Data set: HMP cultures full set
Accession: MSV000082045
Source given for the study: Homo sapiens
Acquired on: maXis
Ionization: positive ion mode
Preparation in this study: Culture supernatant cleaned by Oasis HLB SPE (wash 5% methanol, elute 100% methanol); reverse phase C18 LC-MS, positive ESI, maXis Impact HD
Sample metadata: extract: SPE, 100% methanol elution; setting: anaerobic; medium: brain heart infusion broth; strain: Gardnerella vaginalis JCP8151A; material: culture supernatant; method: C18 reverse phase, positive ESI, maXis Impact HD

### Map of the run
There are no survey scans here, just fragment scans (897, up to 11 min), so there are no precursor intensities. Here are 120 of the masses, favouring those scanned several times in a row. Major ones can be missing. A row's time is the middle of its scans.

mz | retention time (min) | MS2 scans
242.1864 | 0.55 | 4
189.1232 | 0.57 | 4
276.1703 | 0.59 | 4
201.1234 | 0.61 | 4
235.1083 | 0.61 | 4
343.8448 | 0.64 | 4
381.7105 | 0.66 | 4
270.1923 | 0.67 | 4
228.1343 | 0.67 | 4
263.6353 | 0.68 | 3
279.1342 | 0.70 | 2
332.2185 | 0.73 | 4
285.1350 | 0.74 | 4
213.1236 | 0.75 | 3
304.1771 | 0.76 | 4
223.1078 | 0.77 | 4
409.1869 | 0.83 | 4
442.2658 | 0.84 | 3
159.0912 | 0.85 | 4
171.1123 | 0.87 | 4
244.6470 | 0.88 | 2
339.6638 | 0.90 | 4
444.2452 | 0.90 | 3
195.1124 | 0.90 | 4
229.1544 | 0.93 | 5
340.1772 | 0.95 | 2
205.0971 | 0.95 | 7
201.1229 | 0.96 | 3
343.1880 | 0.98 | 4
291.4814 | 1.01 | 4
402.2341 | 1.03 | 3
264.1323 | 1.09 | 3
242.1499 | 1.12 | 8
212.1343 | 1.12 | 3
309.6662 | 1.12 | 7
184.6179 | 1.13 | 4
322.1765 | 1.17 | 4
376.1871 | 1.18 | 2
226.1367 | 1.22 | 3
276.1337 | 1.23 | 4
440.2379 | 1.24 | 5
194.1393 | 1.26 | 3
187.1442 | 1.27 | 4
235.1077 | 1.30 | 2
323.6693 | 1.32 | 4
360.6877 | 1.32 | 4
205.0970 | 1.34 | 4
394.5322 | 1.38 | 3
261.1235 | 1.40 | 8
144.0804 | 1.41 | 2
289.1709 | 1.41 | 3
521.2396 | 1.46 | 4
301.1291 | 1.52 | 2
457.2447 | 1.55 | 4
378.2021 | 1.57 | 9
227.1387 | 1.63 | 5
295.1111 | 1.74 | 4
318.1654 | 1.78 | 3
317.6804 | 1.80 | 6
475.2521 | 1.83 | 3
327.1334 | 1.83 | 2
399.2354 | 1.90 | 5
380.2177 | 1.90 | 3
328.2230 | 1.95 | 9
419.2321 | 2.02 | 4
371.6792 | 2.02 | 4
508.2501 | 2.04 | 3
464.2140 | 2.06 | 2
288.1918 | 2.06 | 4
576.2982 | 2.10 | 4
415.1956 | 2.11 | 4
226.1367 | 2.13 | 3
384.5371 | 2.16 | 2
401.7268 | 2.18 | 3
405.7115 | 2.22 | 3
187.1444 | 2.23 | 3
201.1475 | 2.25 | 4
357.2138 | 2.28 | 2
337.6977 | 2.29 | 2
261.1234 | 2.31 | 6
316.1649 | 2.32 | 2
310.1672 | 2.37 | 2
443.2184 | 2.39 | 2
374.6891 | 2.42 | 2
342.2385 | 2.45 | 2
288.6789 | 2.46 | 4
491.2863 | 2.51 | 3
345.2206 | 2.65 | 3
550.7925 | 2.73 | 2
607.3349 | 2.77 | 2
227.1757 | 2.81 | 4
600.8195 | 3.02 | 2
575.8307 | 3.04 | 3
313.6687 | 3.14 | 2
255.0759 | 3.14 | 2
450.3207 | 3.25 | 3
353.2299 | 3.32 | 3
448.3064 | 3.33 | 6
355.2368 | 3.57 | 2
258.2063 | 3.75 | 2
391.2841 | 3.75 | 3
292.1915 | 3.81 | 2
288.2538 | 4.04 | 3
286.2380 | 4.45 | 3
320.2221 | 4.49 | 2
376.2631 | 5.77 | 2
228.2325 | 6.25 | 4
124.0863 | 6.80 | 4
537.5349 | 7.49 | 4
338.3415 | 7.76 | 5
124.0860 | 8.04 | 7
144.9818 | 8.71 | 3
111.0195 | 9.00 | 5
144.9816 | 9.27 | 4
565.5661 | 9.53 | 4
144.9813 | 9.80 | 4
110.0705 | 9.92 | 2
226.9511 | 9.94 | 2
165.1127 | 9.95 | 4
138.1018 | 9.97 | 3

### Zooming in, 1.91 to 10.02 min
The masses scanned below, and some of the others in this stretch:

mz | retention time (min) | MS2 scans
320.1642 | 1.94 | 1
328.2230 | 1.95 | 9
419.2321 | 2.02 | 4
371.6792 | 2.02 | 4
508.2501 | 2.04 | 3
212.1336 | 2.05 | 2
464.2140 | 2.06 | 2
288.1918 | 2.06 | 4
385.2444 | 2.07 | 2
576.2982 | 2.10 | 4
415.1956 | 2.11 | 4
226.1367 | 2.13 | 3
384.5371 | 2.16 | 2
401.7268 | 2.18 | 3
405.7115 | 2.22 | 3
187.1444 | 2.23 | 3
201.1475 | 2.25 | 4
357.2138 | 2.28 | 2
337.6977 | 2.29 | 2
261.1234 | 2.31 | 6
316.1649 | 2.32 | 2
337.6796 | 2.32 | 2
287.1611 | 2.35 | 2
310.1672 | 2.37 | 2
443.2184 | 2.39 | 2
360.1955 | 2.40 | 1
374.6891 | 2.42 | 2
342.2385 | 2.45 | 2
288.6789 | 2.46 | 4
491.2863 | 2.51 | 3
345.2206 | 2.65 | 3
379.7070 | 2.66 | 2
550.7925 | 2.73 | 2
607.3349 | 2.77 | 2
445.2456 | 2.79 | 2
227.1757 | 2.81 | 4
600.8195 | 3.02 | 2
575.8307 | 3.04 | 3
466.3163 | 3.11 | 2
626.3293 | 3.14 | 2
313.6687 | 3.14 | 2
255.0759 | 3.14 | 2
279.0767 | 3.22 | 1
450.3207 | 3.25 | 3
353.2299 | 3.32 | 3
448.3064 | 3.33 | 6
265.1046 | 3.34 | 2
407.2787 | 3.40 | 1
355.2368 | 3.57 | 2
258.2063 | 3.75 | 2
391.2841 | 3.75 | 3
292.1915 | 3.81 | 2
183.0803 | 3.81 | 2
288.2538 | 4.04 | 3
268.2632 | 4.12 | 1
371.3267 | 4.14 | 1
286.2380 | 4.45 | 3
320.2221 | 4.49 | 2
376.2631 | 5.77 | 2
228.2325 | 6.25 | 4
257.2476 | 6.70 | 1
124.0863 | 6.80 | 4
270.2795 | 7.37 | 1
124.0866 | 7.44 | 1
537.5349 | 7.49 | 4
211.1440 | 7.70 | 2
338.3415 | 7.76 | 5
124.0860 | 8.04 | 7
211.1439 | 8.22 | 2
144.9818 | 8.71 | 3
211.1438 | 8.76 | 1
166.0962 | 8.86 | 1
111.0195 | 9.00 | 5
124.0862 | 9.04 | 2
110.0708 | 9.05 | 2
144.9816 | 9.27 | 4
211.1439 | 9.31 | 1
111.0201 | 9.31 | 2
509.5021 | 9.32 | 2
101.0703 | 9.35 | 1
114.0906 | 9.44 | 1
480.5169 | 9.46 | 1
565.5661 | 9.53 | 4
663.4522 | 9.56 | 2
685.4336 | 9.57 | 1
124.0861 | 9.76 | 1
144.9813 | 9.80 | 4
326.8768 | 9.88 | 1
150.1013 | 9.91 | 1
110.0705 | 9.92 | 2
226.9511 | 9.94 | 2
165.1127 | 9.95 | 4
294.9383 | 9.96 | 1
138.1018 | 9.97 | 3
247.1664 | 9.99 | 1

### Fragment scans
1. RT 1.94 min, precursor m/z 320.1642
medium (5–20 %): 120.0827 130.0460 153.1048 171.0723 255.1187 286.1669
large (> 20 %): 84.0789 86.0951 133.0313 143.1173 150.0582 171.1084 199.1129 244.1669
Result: Likely formula C13H25N3O4S ([M+H]+, ion C13H26N3O4S+). (p = 0.97).
Fragment ions:
  86.0951 C5H12N+
  133.0313 C5H9O2S+
  143.1173 C7H15N2O+
  150.0582 C5H12NO2S+
Ranked candidates for C13H25N3O4S [M+H]+:
  Gly-Leu-Met, CSCCC(NC(=O)C(CC(C)C)NC(=O)CN)C(=O)O: 0.07
  Gly-Ile-Met, CCC(C)C(NC(=O)CN)C(=O)NC(CCSC)C(=O)O: 0.04
  Leu-Gly-Met, CSCCC(NC(=O)CNC(=O)C(N)CC(C)C)C(=O)O: 0.04
  none of these: 0.85

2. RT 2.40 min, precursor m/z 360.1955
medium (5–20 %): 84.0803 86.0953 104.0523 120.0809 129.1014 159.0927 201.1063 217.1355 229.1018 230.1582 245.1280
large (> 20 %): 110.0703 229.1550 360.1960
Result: Likely formula C16H29N3O4S ([M+H]+, ion C16H30N3O4S+). (p = 0.91).
Fragment ions:
  84.0803 C5H10N+
  86.0953 C5H12N+
  104.0523 C4H10NS+
  110.0703 C5H8N3+
  129.1014 C6H13N2O+
  201.1063 C9H17N2OS+
  217.1355 C10H21N2OS+
  229.1550 C11H21N2O3+
  245.1280 C14H17N2O2+
  360.1960 precursor
Ranked candidates for C16H29N3O4S [M+H]+:
  Met-Pro-Ile, CCC(C)C(NC(=O)C1CCCN1C(=O)C(N)CCSC)C(=O)O: 0.10
  Met-Pro-Leu, CSCCC(N)C(=O)N1CCCC1C(=O)NC(CC(C)C)C(=O)O: 0.05
  none of these: 0.85

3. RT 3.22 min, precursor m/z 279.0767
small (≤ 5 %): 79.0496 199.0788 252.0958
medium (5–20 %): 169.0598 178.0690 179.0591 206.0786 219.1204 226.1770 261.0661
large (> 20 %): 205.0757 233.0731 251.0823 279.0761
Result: Likely formula C16H10N2O3 ([M+H]+, ion C16H11N2O3+). (p = 0.94).
Fragment ions:
  179.0591 C12H7N2+
  205.0757 C14H9N2+ (loss of C2H2O3)
  251.0823 C15H11N2O2+ (loss of CO)
  261.0661 C16H9N2O2+ (loss of H2O)
  279.0761 precursor
Ranked candidates for C16H10N2O3 [M+H]+:
  1-(furan-3-yl)-9H-pyrido[3,4-b]indole-3-carboxylic acid, O=C(O)c1cc2c([nH]c3ccccc32)c(-c2ccoc2)n1: 0.34
  Dehydroxymethylflazine, O=C(O)c1cc2c([nH]c3ccccc32)c(-c2ccco2)n1: 0.08
  11-oxo-5,10-dihydroindolo[3,2-b]quinoline-9-carboxylic acid, O=C(O)c1cccc2c1[nH]c1c(=O)c3ccccc3[nH]c12: 0.05
  O=C(O)c1ccnc2cc(-c3cc4ccccc4o3)[nH]c12: 0.04
  none of these: 0.49

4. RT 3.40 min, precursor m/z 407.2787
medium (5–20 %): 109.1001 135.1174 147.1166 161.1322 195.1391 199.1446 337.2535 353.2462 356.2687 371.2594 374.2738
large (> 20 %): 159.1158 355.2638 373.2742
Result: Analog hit: 1beta,3alpha,7alpha-Trihydroxy-5beta-cholan-24-oic Acid | CC(CCC(=O)O)C1CCC2C3C(O)CC4CC(O)CC(O)C4(C)C3CCC12C | [M+H-H2O]+ | delta +15.9949 | +O. 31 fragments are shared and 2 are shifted. Ion formula C24H39O5+. Treat the relationship as a lead only.
Fragment ions:
  109.1001 C8H13+
  135.1174 C10H15+
  147.1166 C11H15+
  159.1158 C12H15+
  161.1322 C12H17+
  353.2462 C24H33O2+ (loss of 3 H2O)
  371.2594 C24H35O3+ (loss of 2 H2O)

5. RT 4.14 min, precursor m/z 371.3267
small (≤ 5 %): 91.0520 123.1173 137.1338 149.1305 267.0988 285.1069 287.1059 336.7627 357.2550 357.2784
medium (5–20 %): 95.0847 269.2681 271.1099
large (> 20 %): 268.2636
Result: The ion is C21H43N2O3+. (p = 0.99).
Fragment ions:
  95.0847 C7H11+
  268.2636 C17H34NO+

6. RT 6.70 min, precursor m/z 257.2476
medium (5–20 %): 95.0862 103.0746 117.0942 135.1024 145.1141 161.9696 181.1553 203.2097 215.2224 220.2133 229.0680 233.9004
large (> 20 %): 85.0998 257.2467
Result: Likely formula C16H32O2 ([M+H]+, ion C16H33O2+).

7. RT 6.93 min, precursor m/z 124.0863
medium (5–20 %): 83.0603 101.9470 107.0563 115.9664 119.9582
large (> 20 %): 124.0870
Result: The ion is C6H10N3+. This scan alone may not settle the call.

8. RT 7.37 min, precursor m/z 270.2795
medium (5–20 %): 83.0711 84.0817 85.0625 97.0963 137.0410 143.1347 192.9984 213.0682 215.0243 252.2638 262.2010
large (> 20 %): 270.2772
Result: Ion formula probably C17H36NO+.

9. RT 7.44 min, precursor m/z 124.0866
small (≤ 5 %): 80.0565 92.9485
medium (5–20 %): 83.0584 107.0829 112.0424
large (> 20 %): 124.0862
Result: The ion is C6H10N3+. This scan alone may not settle the call.

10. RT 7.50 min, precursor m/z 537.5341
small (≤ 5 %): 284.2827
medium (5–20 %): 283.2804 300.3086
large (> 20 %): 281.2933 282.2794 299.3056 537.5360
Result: Tentatively N-[2-(hexadecanoylamino)ethyl]hexadecanamide, CCCCCCCCCCCCCCCC(=O)NCCNC(=O)CCCCCCCCCCCCCCC or a related isomer (C34H68N2O2, [M+H]+). (p = 0.68). Likely class: Fatty Acyls.
Fragment ions:
  281.2933 C18H37N2+
  282.2794 C18H36NO+
  299.3056 C18H39N2O+
  537.5360 precursor

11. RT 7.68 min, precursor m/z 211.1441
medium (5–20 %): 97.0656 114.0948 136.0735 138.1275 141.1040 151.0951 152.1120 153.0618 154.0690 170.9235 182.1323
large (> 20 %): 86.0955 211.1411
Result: Small ions: 138.1275 C9H16N+, 97.0656 C6H9O+, 86.0955 C5H12N+. Often a marker: 86.0955 (leucine or isoleucine immonium); isomers are possible.

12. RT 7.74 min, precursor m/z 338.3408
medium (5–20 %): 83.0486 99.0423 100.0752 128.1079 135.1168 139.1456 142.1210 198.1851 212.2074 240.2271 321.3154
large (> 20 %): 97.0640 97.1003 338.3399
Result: A weak lead: FA 22:1 amide, C22H43NO, [M+H]+.

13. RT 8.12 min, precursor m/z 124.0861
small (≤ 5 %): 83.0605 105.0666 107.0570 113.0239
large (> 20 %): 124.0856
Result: Ion formula probably C6H10N3+.

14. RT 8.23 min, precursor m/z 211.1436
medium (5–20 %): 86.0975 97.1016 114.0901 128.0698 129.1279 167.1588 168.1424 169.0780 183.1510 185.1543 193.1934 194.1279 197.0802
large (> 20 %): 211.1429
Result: Likely formula C11H18N2O2 ([M+H]+, ion C11H19N2O2+).

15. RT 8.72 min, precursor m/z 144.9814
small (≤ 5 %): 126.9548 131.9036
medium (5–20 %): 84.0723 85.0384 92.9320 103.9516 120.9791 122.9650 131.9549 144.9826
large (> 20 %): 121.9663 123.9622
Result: Ion formula probably C2H7ClO3P+. Much of the strong signal is not assigned to this ion.

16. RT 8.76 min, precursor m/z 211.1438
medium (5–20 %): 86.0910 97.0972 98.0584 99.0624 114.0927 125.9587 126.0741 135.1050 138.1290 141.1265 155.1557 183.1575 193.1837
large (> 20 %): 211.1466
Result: No confident match or formula.

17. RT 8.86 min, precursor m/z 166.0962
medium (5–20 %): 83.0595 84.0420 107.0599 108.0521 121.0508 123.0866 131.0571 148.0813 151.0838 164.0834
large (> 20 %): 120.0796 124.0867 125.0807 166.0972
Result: Ion formula probably C8H12N3O+. This scan alone may not settle the call.

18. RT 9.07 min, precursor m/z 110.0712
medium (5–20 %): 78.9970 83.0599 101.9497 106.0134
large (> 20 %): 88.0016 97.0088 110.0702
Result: Likely formula C5H7N3 ([M+H]+, ion C5H8N3+).

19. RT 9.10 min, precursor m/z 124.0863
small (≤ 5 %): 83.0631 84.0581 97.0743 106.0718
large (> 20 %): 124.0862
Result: The ion is C6H10N3+. This scan alone may not settle the call.

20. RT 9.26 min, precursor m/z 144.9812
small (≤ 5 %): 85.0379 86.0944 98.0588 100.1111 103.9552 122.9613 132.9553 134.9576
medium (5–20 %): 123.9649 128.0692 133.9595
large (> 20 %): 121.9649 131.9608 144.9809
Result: Reads as inorganic or metal-containing ion. (p = 0.80)

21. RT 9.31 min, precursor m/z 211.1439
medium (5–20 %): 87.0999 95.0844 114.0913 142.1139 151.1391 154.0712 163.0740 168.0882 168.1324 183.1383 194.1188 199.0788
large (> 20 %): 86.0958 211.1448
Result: The ion is C11H19N2O2+.

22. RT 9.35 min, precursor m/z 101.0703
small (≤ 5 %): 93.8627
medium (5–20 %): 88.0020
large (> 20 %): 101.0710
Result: Ion formula probably C4H9N2O+. This scan alone may not settle the call.

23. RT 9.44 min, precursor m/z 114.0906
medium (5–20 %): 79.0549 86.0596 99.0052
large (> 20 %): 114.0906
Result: Likely formula C6H11NO ([M+H]+, ion C6H12NO+). (p = 0.78).
Fragment ions:
  79.0549 C6H7+ (loss of H2O + NH3)
  86.0596 C4H8NO+ (loss of C2H4)
  114.0906 precursor
Ranked candidates for C6H11NO [M+H]+:
  1-Ethyl-2-pyrrolidinone, CCN1CCCC1=O: 0.29
  none of these: 0.71

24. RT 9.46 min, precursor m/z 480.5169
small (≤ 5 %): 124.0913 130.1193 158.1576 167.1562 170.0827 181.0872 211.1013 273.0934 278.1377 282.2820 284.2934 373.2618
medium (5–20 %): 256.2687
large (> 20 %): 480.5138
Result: Ion formula probably C32H66NO+. This scan alone may not settle the call.

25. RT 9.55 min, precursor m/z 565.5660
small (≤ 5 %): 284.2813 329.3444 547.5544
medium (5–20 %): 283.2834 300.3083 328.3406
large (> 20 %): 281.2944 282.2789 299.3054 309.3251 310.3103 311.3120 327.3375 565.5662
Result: [M+H]+ of C36H72N2O2; probably N-[2-(hexadecanoylamino)ethyl]octadecanamide, CCCCCCCCCCCCCCCCCC(=O)NCCNC(=O)CCCCCCCCCCCCCCC or a near isomer. (p = 0.73). Likely class: Fatty Acyls.
Fragment ions:
  281.2944 C18H37N2+
  282.2789 C18H36NO+
  299.3054 C18H39N2O+
  309.3251 C20H41N2+
  310.3103 C20H40NO+
  327.3375 C20H43N2O+
  565.5662 precursor

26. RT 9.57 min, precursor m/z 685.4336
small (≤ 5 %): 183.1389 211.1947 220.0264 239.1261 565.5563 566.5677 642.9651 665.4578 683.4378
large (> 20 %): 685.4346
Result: Ion formula probably C42H63NaO4P+. This scan alone may not settle the call.

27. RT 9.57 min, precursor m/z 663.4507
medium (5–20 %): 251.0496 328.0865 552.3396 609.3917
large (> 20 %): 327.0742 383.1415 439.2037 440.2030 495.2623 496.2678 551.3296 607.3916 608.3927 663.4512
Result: Level 3: C42H63O4P | [M+H]+ | Tris(2,4-di-tert-butylphenyl)phosphate or isomer | CC(C)(C)c1ccc(OP(=O)(Oc2ccc(C(C)(C)C)cc2C(C)(C)C)Oc2ccc(C(C)(C)C)cc2C(C)(C)C)c(C(C)(C)C)c1.
Fragment ions:
  383.1415 C22H24O4P+
  439.2037 C26H32O4P+
  551.3296 C34H48O4P+
  607.3916 C38H56O4P+ (loss of C4H8)
  663.4512 precursor

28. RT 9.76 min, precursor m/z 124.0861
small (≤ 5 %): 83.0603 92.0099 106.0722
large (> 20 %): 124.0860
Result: Ion formula probably C6H10N3+. (p = 0.79).
Fragment ions:
  83.0603 C4H7N2+ (loss of C2H3N)
  124.0860 precursor

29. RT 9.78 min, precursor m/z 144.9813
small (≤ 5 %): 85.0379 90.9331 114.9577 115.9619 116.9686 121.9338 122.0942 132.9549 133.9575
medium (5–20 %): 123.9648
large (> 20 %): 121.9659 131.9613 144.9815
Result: Reads as inorganic or metal-containing ion. (p = 0.80)

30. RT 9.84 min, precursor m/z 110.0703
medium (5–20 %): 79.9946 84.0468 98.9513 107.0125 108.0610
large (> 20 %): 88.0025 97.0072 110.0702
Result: The ion is C5H8N3+. This scan alone may not settle the call.

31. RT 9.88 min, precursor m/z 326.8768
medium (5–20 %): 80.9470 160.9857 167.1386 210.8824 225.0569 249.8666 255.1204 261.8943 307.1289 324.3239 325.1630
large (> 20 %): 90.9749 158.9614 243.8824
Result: Reads as salt cluster ion (C2H4O4Cl2F3Na3K+). This scan alone may not settle the call. (p = 0.95)

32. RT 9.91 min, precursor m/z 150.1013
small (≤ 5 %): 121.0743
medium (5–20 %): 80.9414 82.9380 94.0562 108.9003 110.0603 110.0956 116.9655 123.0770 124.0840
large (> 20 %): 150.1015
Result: Ion formula probably C8H12N3+. This scan alone may not settle the call.

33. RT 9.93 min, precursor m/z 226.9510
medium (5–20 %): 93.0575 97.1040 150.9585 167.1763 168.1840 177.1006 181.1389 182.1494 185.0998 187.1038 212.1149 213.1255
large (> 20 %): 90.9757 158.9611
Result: Reads as salt cluster ion. This scan alone may not settle the call. (p = 0.95)

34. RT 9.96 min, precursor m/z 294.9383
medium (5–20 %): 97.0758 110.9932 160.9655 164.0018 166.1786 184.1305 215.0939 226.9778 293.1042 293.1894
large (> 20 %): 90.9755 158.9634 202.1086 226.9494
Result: No annotation.

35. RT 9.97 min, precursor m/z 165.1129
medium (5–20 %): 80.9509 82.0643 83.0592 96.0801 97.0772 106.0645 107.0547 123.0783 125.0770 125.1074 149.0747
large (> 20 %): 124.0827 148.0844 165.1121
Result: The ion is C8H13N4+. This scan alone may not settle the call.

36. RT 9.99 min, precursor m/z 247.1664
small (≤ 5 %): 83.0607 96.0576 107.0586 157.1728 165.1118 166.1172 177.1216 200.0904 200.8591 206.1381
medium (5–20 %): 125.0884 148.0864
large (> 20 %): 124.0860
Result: Ion formula probably C12H19N6+. (p = 0.74).
Fragment ions:
  83.0607 C4H7N2+
  124.0860 C6H10N3+
  148.0864 C8H10N3+ (loss of C4H9N3)

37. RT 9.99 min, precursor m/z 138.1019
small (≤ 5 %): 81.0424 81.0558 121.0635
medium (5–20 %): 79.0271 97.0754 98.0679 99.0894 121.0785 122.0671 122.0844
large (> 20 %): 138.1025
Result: Ion formula probably C7H12N3+.

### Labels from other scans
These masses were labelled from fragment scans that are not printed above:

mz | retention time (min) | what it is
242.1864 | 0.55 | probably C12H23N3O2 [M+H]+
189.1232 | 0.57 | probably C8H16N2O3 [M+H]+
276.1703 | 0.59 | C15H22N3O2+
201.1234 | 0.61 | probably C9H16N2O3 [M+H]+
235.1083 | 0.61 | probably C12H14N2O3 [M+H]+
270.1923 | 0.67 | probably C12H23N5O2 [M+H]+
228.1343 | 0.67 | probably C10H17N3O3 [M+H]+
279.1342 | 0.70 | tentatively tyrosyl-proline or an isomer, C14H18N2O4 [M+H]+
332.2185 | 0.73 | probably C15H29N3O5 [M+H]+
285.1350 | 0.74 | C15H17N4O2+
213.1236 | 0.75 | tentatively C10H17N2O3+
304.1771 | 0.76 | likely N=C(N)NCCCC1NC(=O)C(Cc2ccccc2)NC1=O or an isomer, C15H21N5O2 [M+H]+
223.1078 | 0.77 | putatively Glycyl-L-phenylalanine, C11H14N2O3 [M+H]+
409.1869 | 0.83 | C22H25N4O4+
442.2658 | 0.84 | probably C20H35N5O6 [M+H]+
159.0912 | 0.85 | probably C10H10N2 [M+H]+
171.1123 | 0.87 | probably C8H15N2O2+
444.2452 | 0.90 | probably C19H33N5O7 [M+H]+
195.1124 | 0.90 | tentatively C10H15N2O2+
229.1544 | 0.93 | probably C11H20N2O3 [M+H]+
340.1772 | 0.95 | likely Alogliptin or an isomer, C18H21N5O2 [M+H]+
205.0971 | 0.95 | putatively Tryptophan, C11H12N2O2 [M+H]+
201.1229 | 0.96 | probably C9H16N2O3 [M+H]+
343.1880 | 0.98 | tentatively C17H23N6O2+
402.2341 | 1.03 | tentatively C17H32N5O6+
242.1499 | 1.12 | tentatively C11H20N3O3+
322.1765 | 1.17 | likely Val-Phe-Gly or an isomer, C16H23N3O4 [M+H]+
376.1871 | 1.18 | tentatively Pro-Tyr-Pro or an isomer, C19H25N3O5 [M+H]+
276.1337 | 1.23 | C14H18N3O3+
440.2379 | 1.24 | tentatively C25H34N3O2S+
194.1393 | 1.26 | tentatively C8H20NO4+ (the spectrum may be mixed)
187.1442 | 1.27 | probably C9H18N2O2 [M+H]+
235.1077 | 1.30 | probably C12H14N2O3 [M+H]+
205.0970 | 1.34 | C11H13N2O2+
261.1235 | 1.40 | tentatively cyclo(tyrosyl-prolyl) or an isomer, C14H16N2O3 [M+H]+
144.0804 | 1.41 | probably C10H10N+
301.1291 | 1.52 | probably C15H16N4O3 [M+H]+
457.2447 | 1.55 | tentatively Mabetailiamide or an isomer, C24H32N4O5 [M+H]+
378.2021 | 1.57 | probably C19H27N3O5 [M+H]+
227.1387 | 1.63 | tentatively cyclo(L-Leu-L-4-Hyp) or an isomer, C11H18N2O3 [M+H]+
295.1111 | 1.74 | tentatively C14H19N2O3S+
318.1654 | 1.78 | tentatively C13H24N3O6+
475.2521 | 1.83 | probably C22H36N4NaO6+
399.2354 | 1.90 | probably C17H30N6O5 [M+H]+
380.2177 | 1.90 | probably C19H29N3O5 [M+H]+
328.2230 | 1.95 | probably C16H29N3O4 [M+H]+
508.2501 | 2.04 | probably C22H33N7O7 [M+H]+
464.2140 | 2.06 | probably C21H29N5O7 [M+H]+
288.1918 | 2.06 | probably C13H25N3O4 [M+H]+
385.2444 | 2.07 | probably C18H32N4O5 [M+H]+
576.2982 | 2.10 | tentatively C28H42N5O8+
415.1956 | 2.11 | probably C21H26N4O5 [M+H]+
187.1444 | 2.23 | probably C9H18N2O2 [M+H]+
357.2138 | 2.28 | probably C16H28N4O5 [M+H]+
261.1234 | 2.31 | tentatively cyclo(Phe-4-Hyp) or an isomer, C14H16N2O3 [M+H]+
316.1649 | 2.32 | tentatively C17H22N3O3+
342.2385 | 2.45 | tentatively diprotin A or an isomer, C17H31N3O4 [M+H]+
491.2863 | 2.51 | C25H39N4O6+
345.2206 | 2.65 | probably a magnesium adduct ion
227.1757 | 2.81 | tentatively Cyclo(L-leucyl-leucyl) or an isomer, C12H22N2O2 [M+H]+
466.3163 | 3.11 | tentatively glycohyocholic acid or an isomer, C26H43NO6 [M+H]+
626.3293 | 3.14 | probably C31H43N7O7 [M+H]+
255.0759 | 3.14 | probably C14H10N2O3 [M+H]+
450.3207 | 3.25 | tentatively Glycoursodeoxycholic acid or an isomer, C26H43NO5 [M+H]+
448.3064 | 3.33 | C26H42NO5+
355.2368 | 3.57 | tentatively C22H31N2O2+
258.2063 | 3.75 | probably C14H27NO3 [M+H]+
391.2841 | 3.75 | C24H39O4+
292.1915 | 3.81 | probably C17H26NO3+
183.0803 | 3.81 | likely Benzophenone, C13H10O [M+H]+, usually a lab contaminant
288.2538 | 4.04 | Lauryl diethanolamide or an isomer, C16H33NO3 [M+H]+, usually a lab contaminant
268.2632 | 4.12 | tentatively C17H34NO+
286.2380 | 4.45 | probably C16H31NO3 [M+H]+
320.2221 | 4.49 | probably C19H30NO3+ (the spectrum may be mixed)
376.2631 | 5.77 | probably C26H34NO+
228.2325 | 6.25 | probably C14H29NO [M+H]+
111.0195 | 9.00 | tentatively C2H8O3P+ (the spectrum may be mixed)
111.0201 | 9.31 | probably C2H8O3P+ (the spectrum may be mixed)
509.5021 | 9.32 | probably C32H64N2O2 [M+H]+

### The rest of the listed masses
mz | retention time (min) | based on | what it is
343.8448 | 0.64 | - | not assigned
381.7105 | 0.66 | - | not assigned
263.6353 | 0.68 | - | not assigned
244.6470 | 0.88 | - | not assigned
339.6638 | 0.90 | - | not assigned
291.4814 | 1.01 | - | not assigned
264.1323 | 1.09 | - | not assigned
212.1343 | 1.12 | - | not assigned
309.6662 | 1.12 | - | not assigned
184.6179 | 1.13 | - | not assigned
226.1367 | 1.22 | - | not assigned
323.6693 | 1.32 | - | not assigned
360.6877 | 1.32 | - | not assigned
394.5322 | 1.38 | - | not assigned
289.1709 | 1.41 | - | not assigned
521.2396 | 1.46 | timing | probably [2M+H]+ of the molecule that gives 261.1235 (tentatively cyclo(tyrosyl-prolyl) or an isomer)
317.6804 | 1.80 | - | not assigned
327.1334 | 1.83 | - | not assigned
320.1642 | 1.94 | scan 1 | probably C13H25N3O4S [M+H]+
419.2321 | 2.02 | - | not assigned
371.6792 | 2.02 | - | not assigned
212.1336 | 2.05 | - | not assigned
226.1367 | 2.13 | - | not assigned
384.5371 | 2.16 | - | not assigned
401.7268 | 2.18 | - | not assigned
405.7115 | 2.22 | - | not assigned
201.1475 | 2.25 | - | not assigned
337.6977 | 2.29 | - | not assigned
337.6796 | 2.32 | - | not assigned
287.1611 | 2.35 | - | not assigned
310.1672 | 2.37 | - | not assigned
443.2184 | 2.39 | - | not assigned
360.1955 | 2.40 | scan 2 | probably C16H29N3O4S [M+H]+
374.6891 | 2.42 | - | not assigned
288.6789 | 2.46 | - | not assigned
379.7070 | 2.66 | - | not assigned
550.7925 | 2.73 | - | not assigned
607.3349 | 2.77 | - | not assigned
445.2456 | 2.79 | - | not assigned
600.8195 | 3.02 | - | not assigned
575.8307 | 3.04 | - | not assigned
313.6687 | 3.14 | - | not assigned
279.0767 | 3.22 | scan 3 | probably C16H10N2O3 [M+H]+
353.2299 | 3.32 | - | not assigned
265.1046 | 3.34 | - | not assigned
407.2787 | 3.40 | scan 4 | C24H39O5+
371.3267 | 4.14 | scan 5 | C21H43N2O3+
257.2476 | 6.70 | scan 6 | probably C16H32O2 [M+H]+
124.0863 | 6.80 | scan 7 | probably C6H10N3+
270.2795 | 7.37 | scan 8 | tentatively C17H36NO+
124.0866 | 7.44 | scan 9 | probably C6H10N3+
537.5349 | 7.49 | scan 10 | tentatively N-[2-(hexadecanoylamino)ethyl]hexadecanamide or an isomer, C34H68N2O2 [M+H]+, usually a lab contaminant
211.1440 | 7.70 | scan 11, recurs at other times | not assigned (perhaps background, or a peak's tail)
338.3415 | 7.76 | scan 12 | tentatively FA 22:1 amide, C22H43NO [M+H]+, usually a lab contaminant
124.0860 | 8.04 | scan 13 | tentatively C6H10N3+
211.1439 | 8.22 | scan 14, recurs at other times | probably C11H18N2O2 [M+H]+ (perhaps background, or a peak's tail)
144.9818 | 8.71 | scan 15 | tentatively C2H7ClO3P+ (the spectrum may be mixed)
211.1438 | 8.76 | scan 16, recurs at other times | not assigned (perhaps background, or a peak's tail)
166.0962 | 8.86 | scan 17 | tentatively C8H12N3O+
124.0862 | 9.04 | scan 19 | probably C6H10N3+
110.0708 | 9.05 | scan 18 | probably C5H7N3 [M+H]+
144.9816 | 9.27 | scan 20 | probably an inorganic or metal-containing ion
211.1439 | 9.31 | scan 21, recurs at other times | probably C11H19N2O2+ (perhaps background, or a peak's tail)
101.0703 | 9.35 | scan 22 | tentatively C4H9N2O+
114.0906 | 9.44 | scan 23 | probably C6H11NO [M+H]+
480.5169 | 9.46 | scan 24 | tentatively C32H66NO+
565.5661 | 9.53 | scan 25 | likely N-[2-(hexadecanoylamino)ethyl]octadecanamide or an isomer, C36H72N2O2 [M+H]+, usually a lab contaminant
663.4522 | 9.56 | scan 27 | tentatively Tris(2,4-di-tert-butylphenyl)phosphate or an isomer, C42H63O4P [M+H]+, usually a lab contaminant
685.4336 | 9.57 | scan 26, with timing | probably [M+Na]+ of the molecule that gives 663.4522 (tentatively Tris(2,4-di-tert-butylphenyl)phosphate or an isomer), usually a lab contaminant
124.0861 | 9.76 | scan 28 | tentatively C6H10N3+
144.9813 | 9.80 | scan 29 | probably an inorganic or metal-containing ion
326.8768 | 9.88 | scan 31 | probably a salt cluster ion
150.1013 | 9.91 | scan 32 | tentatively C8H12N3+
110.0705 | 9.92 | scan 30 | probably C5H8N3+
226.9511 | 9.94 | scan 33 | probably a salt cluster ion
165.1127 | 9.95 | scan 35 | probably C8H13N4+
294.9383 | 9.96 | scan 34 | not assigned
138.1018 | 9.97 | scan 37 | tentatively C7H12N3+
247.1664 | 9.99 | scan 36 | tentatively C12H19N6+

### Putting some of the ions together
- At 1.40 min, 2 masses probably come from one molecule, tentatively cyclo(tyrosyl-prolyl) or an isomer (C14H16N2O3): 261.1235 [M+H]+ and 521.2396 [2M+H]+.
- At 9.56 min, 2 masses probably come from one molecule, tentatively Tris(2,4-di-tert-butylphenyl)phosphate or an isomer (C42H63O4P), usually a lab contaminant: 663.4522 [M+H]+ and 685.4336 [M+Na]+.